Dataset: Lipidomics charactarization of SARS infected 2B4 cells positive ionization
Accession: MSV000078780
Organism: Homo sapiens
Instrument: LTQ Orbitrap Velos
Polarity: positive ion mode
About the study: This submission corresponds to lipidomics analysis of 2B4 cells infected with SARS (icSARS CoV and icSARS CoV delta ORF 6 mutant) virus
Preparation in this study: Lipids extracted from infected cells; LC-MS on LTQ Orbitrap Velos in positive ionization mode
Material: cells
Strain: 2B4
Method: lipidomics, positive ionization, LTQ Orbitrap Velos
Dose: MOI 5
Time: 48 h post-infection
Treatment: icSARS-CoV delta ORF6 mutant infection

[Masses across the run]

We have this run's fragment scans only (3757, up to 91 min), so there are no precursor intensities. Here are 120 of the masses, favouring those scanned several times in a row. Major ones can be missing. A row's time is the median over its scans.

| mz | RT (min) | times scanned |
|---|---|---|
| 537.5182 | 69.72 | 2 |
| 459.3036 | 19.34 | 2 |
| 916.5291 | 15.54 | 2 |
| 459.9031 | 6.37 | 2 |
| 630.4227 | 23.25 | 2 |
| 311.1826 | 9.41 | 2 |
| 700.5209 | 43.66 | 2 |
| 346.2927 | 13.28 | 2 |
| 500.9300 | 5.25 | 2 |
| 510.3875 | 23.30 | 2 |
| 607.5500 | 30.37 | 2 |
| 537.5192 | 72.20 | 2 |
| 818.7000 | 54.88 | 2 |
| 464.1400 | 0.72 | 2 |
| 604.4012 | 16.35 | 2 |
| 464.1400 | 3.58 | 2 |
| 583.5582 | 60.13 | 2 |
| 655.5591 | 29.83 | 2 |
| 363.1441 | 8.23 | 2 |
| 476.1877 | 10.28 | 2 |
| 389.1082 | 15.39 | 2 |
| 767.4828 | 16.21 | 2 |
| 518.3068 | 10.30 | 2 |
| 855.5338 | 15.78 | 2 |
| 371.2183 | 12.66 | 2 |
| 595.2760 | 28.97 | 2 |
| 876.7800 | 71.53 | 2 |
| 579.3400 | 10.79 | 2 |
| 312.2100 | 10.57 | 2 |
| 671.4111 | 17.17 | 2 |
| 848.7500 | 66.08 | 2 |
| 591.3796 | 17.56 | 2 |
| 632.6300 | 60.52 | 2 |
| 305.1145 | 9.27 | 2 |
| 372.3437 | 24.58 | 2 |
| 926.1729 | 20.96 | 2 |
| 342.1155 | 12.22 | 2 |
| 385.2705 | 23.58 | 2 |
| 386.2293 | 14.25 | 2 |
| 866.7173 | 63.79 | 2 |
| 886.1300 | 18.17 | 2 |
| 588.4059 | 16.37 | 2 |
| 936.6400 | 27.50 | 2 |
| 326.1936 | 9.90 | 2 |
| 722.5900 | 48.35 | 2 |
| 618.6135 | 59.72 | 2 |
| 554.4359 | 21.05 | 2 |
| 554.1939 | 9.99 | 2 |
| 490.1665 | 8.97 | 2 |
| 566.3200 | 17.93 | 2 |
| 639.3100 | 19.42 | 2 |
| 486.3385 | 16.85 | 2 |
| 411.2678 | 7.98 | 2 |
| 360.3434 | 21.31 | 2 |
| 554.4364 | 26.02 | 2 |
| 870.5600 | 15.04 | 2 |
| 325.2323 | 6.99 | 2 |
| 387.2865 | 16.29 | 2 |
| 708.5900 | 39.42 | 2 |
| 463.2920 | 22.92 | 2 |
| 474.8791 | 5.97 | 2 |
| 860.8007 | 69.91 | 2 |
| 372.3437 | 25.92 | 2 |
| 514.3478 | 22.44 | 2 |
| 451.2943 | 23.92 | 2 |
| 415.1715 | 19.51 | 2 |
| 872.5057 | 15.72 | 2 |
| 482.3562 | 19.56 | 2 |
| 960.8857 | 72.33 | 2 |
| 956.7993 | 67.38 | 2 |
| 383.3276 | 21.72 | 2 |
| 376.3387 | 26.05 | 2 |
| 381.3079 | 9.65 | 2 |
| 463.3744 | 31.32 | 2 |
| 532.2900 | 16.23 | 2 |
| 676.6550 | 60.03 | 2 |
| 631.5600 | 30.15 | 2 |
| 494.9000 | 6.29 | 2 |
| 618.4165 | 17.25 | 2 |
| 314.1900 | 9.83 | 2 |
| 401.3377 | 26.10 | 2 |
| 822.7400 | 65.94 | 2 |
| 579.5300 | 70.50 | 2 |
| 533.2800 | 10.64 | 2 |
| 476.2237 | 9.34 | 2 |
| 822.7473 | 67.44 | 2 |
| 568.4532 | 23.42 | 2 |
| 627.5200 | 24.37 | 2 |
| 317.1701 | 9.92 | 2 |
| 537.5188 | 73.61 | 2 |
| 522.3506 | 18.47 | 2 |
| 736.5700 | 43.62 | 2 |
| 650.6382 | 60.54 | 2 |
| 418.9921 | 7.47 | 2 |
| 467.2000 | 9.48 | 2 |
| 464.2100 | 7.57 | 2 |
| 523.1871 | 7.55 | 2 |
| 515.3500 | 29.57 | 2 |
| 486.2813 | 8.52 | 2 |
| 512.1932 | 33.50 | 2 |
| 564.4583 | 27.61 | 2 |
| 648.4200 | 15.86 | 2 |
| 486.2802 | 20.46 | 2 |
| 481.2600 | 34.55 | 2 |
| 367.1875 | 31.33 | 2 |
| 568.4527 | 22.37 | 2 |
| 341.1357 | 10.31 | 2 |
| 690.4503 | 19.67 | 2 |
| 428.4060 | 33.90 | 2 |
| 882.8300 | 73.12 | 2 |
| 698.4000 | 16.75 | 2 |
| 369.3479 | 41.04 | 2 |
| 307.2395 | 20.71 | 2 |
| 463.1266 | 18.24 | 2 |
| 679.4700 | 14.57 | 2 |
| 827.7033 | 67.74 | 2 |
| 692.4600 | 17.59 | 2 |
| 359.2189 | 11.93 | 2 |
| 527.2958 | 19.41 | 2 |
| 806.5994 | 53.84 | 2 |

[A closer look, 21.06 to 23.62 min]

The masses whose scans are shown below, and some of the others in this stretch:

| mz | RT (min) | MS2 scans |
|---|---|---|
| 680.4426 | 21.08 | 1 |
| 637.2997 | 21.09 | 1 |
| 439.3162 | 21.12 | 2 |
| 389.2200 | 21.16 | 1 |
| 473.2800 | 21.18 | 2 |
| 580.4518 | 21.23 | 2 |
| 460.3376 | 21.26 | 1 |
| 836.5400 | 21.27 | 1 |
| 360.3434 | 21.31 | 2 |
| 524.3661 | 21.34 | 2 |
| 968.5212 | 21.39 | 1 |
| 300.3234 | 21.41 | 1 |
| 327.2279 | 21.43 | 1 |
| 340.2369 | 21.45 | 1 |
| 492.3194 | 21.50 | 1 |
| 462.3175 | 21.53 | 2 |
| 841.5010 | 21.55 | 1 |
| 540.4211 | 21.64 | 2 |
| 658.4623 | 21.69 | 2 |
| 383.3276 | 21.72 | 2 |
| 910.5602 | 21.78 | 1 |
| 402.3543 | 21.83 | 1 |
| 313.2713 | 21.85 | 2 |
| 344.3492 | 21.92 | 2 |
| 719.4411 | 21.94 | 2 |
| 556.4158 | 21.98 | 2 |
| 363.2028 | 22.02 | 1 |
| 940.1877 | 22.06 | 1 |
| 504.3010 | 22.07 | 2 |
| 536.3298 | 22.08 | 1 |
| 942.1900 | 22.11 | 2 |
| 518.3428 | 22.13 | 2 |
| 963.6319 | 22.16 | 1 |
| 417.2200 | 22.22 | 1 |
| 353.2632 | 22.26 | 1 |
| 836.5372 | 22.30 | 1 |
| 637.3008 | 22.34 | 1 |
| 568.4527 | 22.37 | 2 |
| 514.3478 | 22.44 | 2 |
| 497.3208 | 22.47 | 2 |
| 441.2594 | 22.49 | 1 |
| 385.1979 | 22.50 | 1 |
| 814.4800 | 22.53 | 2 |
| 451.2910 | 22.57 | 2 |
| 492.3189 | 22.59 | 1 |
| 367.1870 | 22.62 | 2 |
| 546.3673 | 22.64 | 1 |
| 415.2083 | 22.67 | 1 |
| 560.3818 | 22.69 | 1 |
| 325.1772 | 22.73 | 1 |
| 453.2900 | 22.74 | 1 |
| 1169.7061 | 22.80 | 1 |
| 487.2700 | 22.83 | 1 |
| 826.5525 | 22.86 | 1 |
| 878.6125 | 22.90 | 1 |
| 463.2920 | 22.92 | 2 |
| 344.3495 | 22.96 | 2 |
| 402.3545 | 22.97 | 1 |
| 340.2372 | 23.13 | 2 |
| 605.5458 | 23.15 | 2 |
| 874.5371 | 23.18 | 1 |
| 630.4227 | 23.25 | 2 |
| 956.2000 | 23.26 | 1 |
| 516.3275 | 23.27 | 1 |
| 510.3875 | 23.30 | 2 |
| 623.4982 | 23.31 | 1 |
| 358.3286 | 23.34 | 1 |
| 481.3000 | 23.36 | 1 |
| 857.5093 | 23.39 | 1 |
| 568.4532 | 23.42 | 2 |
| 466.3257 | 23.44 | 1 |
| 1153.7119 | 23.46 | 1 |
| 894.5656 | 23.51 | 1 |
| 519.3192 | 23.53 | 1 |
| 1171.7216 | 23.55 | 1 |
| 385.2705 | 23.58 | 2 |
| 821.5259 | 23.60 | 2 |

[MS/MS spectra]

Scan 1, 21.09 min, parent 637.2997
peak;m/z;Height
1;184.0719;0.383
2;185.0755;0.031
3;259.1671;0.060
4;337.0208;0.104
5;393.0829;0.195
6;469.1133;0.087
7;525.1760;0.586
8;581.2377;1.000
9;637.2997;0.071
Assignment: Precursor loses C4H8 to 581.2377. Tentative formulas, best first: C27H50NaO15+, score 0.14.

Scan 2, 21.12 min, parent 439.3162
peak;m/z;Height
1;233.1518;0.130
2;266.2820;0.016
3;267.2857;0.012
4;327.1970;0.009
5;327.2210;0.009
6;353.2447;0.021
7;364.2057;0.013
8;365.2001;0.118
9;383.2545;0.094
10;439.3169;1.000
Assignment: C29H43O3+; most likely C29H42O3 as [M+H]+. No structure assigned.
Annotated peaks: 439.3169 = C29H43O3+ (precursor); 383.2545 = C25H35O3+ (loss of C4H8); 353.2447 = C24H33O2+ (loss of C5H10O); 233.1518 = C15H21O2+
Chance of each structure for C29H42O3 [M+H]+: bis(3,5-ditert-butyl-4-hydroxyphenyl)methanone, CC(C)(C)c1cc(C(=O)c2cc(C(C)(C)C)c(O)c(C(C)(C)C)c2)cc(C(C)(C)C)c1O 0.24; (2,4-ditert-butylphenyl) 3,5-ditert-butyl-4-hydroxybenzoate, CC(C)(C)c1ccc(OC(=O)c2cc(C(C)(C)C)c(O)c(C(C)(C)C)c2)c(C(C)(C)C)c1 0.17; bis(2,5-ditert-butyl-4-hydroxyphenyl)methanone, CC(C)(C)c1cc(C(=O)c2cc(C(C)(C)C)c(O)cc2C(C)(C)C)c(C(C)(C)C)cc1O 0.05; bis(2,6-ditert-butyl-4-hydroxyphenyl)methanone, CC(C)(C)c1cc(O)cc(C(C)(C)C)c1C(=O)c1c(C(C)(C)C)cc(O)cc1C(C)(C)C 0.03; bis(2,3-ditert-butyl-4-hydroxyphenyl)methanone, CC(C)(C)c1c(O)ccc(C(=O)c2ccc(O)c(C(C)(C)C)c2C(C)(C)C)c1C(C)(C)C 0.03; not listed 0.48

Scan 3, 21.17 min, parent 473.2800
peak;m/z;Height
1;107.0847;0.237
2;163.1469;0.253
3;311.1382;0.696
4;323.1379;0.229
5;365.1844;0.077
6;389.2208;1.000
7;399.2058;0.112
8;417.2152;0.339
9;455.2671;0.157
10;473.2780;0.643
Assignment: Low-mass fragments fit 163.1469 C12H19+, 107.0847 C8H11+.

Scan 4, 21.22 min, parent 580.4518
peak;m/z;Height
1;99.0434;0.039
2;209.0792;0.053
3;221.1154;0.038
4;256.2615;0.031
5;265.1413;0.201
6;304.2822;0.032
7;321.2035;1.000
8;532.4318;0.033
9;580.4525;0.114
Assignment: Ion C34H62NO6+; neutral C34H58O6, RDBE 6; structure open.
Annotated peaks: 580.4525 = C34H62NO6+ (precursor); 321.2035 = C19H29O4+; 265.1413 = C15H21O4+; 209.0792 = C11H13O4+

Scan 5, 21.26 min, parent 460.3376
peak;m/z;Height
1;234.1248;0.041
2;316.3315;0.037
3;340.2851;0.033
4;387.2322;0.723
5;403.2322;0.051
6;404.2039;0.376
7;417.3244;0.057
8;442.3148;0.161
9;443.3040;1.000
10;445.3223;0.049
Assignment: Tentative composition C28H46NO4+. This scan alone may not settle the call. Some main peaks are unassigned, so the spectrum may be mixed.

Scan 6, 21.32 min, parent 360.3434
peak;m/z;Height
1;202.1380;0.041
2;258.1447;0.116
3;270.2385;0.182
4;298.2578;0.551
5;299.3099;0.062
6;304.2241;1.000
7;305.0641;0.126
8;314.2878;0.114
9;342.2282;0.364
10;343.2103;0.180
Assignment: Ion formula C21H46NO3+; adduct and structure open. This scan alone may not settle the call.

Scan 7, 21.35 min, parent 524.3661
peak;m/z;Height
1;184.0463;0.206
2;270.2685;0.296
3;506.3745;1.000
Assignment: Tentative composition C26H55NO7P+. This scan alone may not settle the call. Some main peaks are unassigned, so the spectrum may be mixed.

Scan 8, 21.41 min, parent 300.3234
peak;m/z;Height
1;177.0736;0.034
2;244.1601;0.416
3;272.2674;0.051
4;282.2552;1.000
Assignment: Ion formula C19H42NO+; adduct and structure open. This scan alone may not settle the call. Some main peaks are unassigned, so the spectrum may be mixed.

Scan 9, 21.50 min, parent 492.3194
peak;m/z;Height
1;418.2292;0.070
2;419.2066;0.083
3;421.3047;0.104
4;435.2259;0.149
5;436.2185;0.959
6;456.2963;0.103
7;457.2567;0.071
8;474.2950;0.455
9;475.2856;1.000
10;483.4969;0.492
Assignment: Tentative composition C28H47NO4P+. This ion alone may not settle the call. Some main peaks are unassigned, so the spectrum may be mixed.

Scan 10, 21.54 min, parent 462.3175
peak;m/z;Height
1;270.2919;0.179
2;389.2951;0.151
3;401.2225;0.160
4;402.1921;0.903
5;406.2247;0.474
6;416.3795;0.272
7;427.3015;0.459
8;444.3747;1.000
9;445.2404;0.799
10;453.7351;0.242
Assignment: Tentative composition C27H44NO5+. Some main peaks are unassigned, so the spectrum may be mixed.

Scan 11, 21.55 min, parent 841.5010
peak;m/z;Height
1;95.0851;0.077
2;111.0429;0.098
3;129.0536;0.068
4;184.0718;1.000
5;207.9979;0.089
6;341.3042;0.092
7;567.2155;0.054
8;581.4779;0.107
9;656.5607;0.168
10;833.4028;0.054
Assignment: Low-mass fragments fit 129.0536 C6H9O3+, 95.0851 C7H11+.

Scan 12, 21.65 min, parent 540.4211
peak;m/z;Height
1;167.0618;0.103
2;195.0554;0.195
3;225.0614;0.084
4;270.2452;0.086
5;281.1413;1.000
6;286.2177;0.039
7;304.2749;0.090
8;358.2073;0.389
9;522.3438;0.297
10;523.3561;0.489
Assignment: Tentative composition C31H58NO6+.

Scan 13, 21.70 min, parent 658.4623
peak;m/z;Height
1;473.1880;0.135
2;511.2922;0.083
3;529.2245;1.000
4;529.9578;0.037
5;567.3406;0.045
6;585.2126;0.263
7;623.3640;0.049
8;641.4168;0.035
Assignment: Ion formula C39H64NO7+; adduct and structure open. This scan alone may not settle the call. Some main peaks are unassigned, so the spectrum may be mixed.

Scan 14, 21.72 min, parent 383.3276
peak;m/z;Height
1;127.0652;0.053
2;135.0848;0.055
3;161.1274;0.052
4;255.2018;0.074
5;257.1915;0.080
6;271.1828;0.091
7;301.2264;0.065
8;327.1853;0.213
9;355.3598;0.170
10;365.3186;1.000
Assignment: C27H43O+; most likely C27H42O as [M+H]+. No structure assigned.
Annotated peaks: 365.3186 = C27H41+ (loss of H2O)
Chance of each structure: 7-dehydrodesmosterol, CC(C)=CCCC(C)C1CCC2C3=CC=C4CC(O)CCC4(C)C3CCC21C as [M+H]+ 0.34; cholesta-5,7-dien-3beta,25-diol, CC(CCCC(C)(C)O)C1CCC2C3=CC=C4CC(O)CCC4(C)C3CCC21C as [M+H-H2O]+ 0.12; CC(C)CCCC(C)C1CCC2C3=CC=C4CC(O)CCC4(C)C3=CCC21C as [M+H]+ 0.09; not listed 0.45

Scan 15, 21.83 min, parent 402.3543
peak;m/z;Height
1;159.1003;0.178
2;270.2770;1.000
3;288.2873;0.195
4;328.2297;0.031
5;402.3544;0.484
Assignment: Tentative composition C23H48NO4+.
Annotated peaks: 402.3544 = C23H48NO4+ (precursor); 288.2873 = C17H38NO2+; 270.2770 = C17H36NO+; 159.1003 = C8H15O3+

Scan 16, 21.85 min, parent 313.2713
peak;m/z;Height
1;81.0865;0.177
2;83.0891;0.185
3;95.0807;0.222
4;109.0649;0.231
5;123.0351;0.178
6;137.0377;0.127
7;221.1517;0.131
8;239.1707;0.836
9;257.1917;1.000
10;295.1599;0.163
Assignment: Ion formula C19H37O3+; adduct and structure open. This scan alone may not settle the call. Some main peaks are unassigned, so the spectrum may be mixed.

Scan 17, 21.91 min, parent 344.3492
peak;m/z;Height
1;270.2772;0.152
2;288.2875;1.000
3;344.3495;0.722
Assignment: Tentative composition C21H46NO2+.
Annotated peaks: 344.3495 = C21H46NO2+ (precursor); 288.2875 = C17H38NO2+ (loss of C4H8); 270.2772 = C17H36NO+ (loss of C4H10O)

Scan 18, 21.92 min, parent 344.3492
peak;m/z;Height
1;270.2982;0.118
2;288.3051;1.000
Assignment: Tentative composition C21H46NO2+. This scan alone may not settle the call.

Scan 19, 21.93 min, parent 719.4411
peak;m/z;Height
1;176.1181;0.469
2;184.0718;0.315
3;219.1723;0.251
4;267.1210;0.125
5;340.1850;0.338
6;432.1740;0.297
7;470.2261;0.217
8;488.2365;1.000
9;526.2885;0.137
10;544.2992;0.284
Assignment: Tentative formulas, best first: C39H63N2O10+, score 0.16.

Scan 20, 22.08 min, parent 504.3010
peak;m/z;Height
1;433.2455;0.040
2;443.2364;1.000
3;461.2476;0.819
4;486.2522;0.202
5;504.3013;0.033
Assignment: Likely the lipid LPE 18:0 (C23H48NO7P, [M+Na]+). This scan alone may not settle the call.

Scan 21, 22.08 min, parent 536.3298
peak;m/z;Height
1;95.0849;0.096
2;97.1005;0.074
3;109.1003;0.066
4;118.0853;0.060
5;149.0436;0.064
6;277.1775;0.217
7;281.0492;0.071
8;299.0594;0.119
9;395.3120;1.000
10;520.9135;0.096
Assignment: Ion formula C26H51NO8P+; adduct and structure open.
Annotated peaks: 395.3120 = C24H43O4+; 277.1775 = C17H25O3+; 149.0436 = C5H9O5+; 118.0853 = C5H12NO2+; 109.1003 = C8H13+; 97.1005 = C7H13+; 95.0849 = C7H11+

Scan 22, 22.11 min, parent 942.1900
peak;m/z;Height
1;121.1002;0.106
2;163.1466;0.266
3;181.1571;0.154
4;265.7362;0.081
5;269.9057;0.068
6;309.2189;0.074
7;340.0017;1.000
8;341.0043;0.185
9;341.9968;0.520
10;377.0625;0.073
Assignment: Low-mass fragments fit 163.1466 C12H19+, 121.1002 C9H13+.

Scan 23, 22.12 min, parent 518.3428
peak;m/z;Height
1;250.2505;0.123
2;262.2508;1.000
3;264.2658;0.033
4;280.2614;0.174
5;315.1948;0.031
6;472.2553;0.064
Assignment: Tentative formulas, best first: C30H48NO6+, score 0.73. Under C30H48NO6+: fragment formulas: 280.2614 C18H34NO+, 262.2508 C18H32N+, 250.2505 C17H32N+.

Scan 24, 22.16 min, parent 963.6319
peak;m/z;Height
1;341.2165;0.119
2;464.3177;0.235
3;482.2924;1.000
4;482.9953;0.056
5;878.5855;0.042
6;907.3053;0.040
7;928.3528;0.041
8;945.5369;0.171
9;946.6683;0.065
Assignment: A weak lead: LPE 18:0, C23H48NO7P, [2M+H]+. This ion alone may not settle the call.
Annotated peaks: 341.2165 = C14H34N2O5P+

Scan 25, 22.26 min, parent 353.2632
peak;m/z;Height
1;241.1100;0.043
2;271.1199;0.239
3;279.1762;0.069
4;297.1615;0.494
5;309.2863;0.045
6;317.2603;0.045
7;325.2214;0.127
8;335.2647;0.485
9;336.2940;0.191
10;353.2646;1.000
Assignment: Tentative composition C19H38NaO4+. This ion alone may not settle the call. Some main peaks are unassigned, so the spectrum may be mixed.

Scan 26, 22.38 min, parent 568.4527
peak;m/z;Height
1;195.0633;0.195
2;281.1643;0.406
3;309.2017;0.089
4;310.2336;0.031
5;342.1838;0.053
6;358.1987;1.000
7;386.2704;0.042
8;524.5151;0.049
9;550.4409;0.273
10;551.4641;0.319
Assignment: Tentative composition C33H62NO6+.

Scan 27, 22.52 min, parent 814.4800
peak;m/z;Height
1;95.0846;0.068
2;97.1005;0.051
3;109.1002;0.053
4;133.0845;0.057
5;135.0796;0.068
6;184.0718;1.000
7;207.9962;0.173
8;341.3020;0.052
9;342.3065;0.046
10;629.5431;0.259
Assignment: Low-mass fragments fit 135.0796 C9H11O+, 109.1002 C8H13+, 97.1005 C7H13+, 95.0846 C7H11+.

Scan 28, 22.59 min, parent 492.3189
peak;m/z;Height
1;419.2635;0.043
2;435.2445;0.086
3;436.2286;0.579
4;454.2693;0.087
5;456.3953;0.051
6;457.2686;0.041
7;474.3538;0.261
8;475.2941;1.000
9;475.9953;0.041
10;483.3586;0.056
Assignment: Tentative composition C28H47NO4P+. This ion alone may not settle the call.
Annotated peaks: 475.2941 = C28H44O4P+ (loss of NH3)

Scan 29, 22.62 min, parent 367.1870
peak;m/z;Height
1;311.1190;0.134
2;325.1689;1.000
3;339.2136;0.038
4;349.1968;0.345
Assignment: Tentative composition C23H27O4+. This scan alone may not settle the call. Some main peaks are unassigned, so the spectrum may be mixed.

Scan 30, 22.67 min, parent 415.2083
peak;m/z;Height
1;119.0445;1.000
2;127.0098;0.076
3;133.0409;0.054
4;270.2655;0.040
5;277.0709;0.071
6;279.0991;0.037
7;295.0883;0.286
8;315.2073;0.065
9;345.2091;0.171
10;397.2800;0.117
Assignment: Tentative composition C24H31O6+. This scan alone may not settle the call. Some main peaks are unassigned, so the spectrum may be mixed.

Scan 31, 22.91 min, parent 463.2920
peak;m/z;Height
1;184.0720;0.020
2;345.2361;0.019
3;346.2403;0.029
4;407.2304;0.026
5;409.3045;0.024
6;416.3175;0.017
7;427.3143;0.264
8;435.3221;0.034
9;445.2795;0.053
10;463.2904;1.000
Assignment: Tentative composition C29H39N2O3+. This scan alone may not settle the call.

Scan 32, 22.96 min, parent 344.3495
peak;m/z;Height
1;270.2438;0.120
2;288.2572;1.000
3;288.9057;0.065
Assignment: Tentative composition C21H46NO2+. Some main peaks are unassigned, so the spectrum may be mixed.

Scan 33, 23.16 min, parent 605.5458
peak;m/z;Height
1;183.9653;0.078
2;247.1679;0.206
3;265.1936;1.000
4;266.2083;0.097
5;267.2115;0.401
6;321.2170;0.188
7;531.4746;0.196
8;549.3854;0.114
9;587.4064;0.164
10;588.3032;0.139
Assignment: C39H73O4+; most likely C39H74O5 as [M+H-H2O]+. No structure assigned. This scan alone may not settle the call.
Annotated peaks: 531.4746 = C35H63O3+ (loss of C4H10O); 265.1936 = C20H25+; 247.1679 = C16H23O2+

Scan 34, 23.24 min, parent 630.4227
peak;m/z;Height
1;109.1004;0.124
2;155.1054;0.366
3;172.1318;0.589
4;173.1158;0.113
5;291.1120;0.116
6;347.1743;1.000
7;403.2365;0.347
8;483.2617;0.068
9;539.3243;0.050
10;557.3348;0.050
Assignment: Tentative composition C37H61NO5P+.
Annotated peaks: 557.3348 = C33H50O5P+ (loss of C4H11N); 403.2365 = C24H36O3P+; 347.1743 = C20H28O3P+; 291.1120 = C16H20O3P+; 172.1318 = C9H18NO2+; 155.1054 = C9H15O2+; 109.1004 = C8H13+

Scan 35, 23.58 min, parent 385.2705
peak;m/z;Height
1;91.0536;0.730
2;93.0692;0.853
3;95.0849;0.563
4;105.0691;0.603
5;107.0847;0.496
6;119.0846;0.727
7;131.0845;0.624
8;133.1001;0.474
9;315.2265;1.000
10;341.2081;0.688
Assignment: Ion formula C25H37O3+; adduct and structure open.
Annotated peaks: 341.2081 = C22H29O3+ (loss of C3H8); 133.1001 = C10H13+; 131.0845 = C10H11+; 119.0846 = C9H11+; 107.0847 = C8H11+; 105.0691 = C8H9+; 95.0849 = C7H11+; 93.0692 = C7H9+; 91.0536 = C7H7+

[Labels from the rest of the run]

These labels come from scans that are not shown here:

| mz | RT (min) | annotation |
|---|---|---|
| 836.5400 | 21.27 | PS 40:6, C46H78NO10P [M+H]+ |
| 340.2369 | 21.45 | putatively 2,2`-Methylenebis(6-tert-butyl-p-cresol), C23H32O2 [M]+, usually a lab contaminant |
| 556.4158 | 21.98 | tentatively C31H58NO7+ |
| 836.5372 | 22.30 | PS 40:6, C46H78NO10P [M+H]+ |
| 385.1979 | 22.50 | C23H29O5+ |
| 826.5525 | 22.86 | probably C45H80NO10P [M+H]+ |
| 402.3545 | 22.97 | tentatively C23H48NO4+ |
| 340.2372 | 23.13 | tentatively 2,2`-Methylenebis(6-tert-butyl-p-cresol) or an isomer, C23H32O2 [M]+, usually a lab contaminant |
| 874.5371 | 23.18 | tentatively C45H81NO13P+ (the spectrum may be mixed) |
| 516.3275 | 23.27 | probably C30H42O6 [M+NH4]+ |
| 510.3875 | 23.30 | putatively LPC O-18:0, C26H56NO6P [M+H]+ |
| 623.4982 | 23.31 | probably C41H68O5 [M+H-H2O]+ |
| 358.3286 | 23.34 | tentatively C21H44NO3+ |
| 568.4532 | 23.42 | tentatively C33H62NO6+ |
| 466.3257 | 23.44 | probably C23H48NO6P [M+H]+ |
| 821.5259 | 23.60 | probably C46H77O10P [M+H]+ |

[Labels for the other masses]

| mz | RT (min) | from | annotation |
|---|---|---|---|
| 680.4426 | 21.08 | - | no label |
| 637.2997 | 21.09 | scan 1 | no label |
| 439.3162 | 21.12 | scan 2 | probably C29H42O3 [M+H]+ |
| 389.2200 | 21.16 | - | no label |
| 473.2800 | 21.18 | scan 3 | no label |
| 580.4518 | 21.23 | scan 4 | C34H62NO6+ |
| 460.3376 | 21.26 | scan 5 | tentatively C28H46NO4+ (the spectrum may be mixed) |
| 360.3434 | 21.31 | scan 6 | probably C21H46NO3+ |
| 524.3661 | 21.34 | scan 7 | tentatively C26H55NO7P+ (the spectrum may be mixed) |
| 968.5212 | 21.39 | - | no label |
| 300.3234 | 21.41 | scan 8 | probably C19H42NO+ (the spectrum may be mixed) |
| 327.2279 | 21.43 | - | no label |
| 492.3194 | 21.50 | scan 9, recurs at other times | tentatively C28H47NO4P+ (the spectrum may be mixed) (perhaps background, or a peak's tail) |
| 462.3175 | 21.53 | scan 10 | tentatively C27H44NO5+ (the spectrum may be mixed) |
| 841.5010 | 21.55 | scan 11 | no label |
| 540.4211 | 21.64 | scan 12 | tentatively C31H58NO6+ |
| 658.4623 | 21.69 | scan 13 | probably C39H64NO7+ (the spectrum may be mixed) |
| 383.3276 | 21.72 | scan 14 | probably C27H42O [M+H]+ |
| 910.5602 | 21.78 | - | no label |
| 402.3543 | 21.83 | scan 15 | tentatively C23H48NO4+ |
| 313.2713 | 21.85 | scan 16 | probably C19H37O3+ (the spectrum may be mixed) |
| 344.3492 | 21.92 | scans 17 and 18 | tentatively C21H46NO2+ |
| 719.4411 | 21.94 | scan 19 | no label |
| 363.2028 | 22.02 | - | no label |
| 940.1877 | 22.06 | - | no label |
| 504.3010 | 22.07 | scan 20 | likely LPE 18:0, C23H48NO7P [M+Na]+ |
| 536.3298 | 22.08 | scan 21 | C26H51NO8P+ |
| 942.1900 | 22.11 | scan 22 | no label |
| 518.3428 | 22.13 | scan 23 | no label |
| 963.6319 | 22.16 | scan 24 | tentatively LPE 18:0, C23H48NO7P [2M+H]+ |
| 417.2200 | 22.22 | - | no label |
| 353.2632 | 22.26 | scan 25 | tentatively C19H38NaO4+ (the spectrum may be mixed) |
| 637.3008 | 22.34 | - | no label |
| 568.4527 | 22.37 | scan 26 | tentatively C33H62NO6+ |
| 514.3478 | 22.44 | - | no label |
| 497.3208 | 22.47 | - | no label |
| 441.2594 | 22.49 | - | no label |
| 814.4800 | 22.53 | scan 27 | no label |
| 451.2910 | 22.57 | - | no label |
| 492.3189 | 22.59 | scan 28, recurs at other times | tentatively C28H47NO4P+ (perhaps background, or a peak's tail) |
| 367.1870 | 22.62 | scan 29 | tentatively C23H27O4+ (the spectrum may be mixed) |
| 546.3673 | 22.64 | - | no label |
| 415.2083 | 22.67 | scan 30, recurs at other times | tentatively C24H31O6+ (the spectrum may be mixed) (perhaps background, or a peak's tail) |
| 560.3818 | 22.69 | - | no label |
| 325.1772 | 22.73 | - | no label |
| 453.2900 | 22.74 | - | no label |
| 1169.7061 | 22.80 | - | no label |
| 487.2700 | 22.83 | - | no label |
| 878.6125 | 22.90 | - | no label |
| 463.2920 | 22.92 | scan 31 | tentatively C29H39N2O3+ |
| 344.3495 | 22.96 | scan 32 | tentatively C21H46NO2+ (the spectrum may be mixed) |
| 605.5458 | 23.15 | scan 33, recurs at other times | probably C39H74O5 [M+H-H2O]+ (perhaps background, or a peak's tail) |
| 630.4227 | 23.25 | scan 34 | tentatively C37H61NO5P+ |
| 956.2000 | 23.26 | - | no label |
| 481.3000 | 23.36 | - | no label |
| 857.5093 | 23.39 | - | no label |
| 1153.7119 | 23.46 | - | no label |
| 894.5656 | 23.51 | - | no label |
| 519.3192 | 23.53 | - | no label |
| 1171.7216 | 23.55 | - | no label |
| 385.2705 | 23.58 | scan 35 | C25H37O3+ |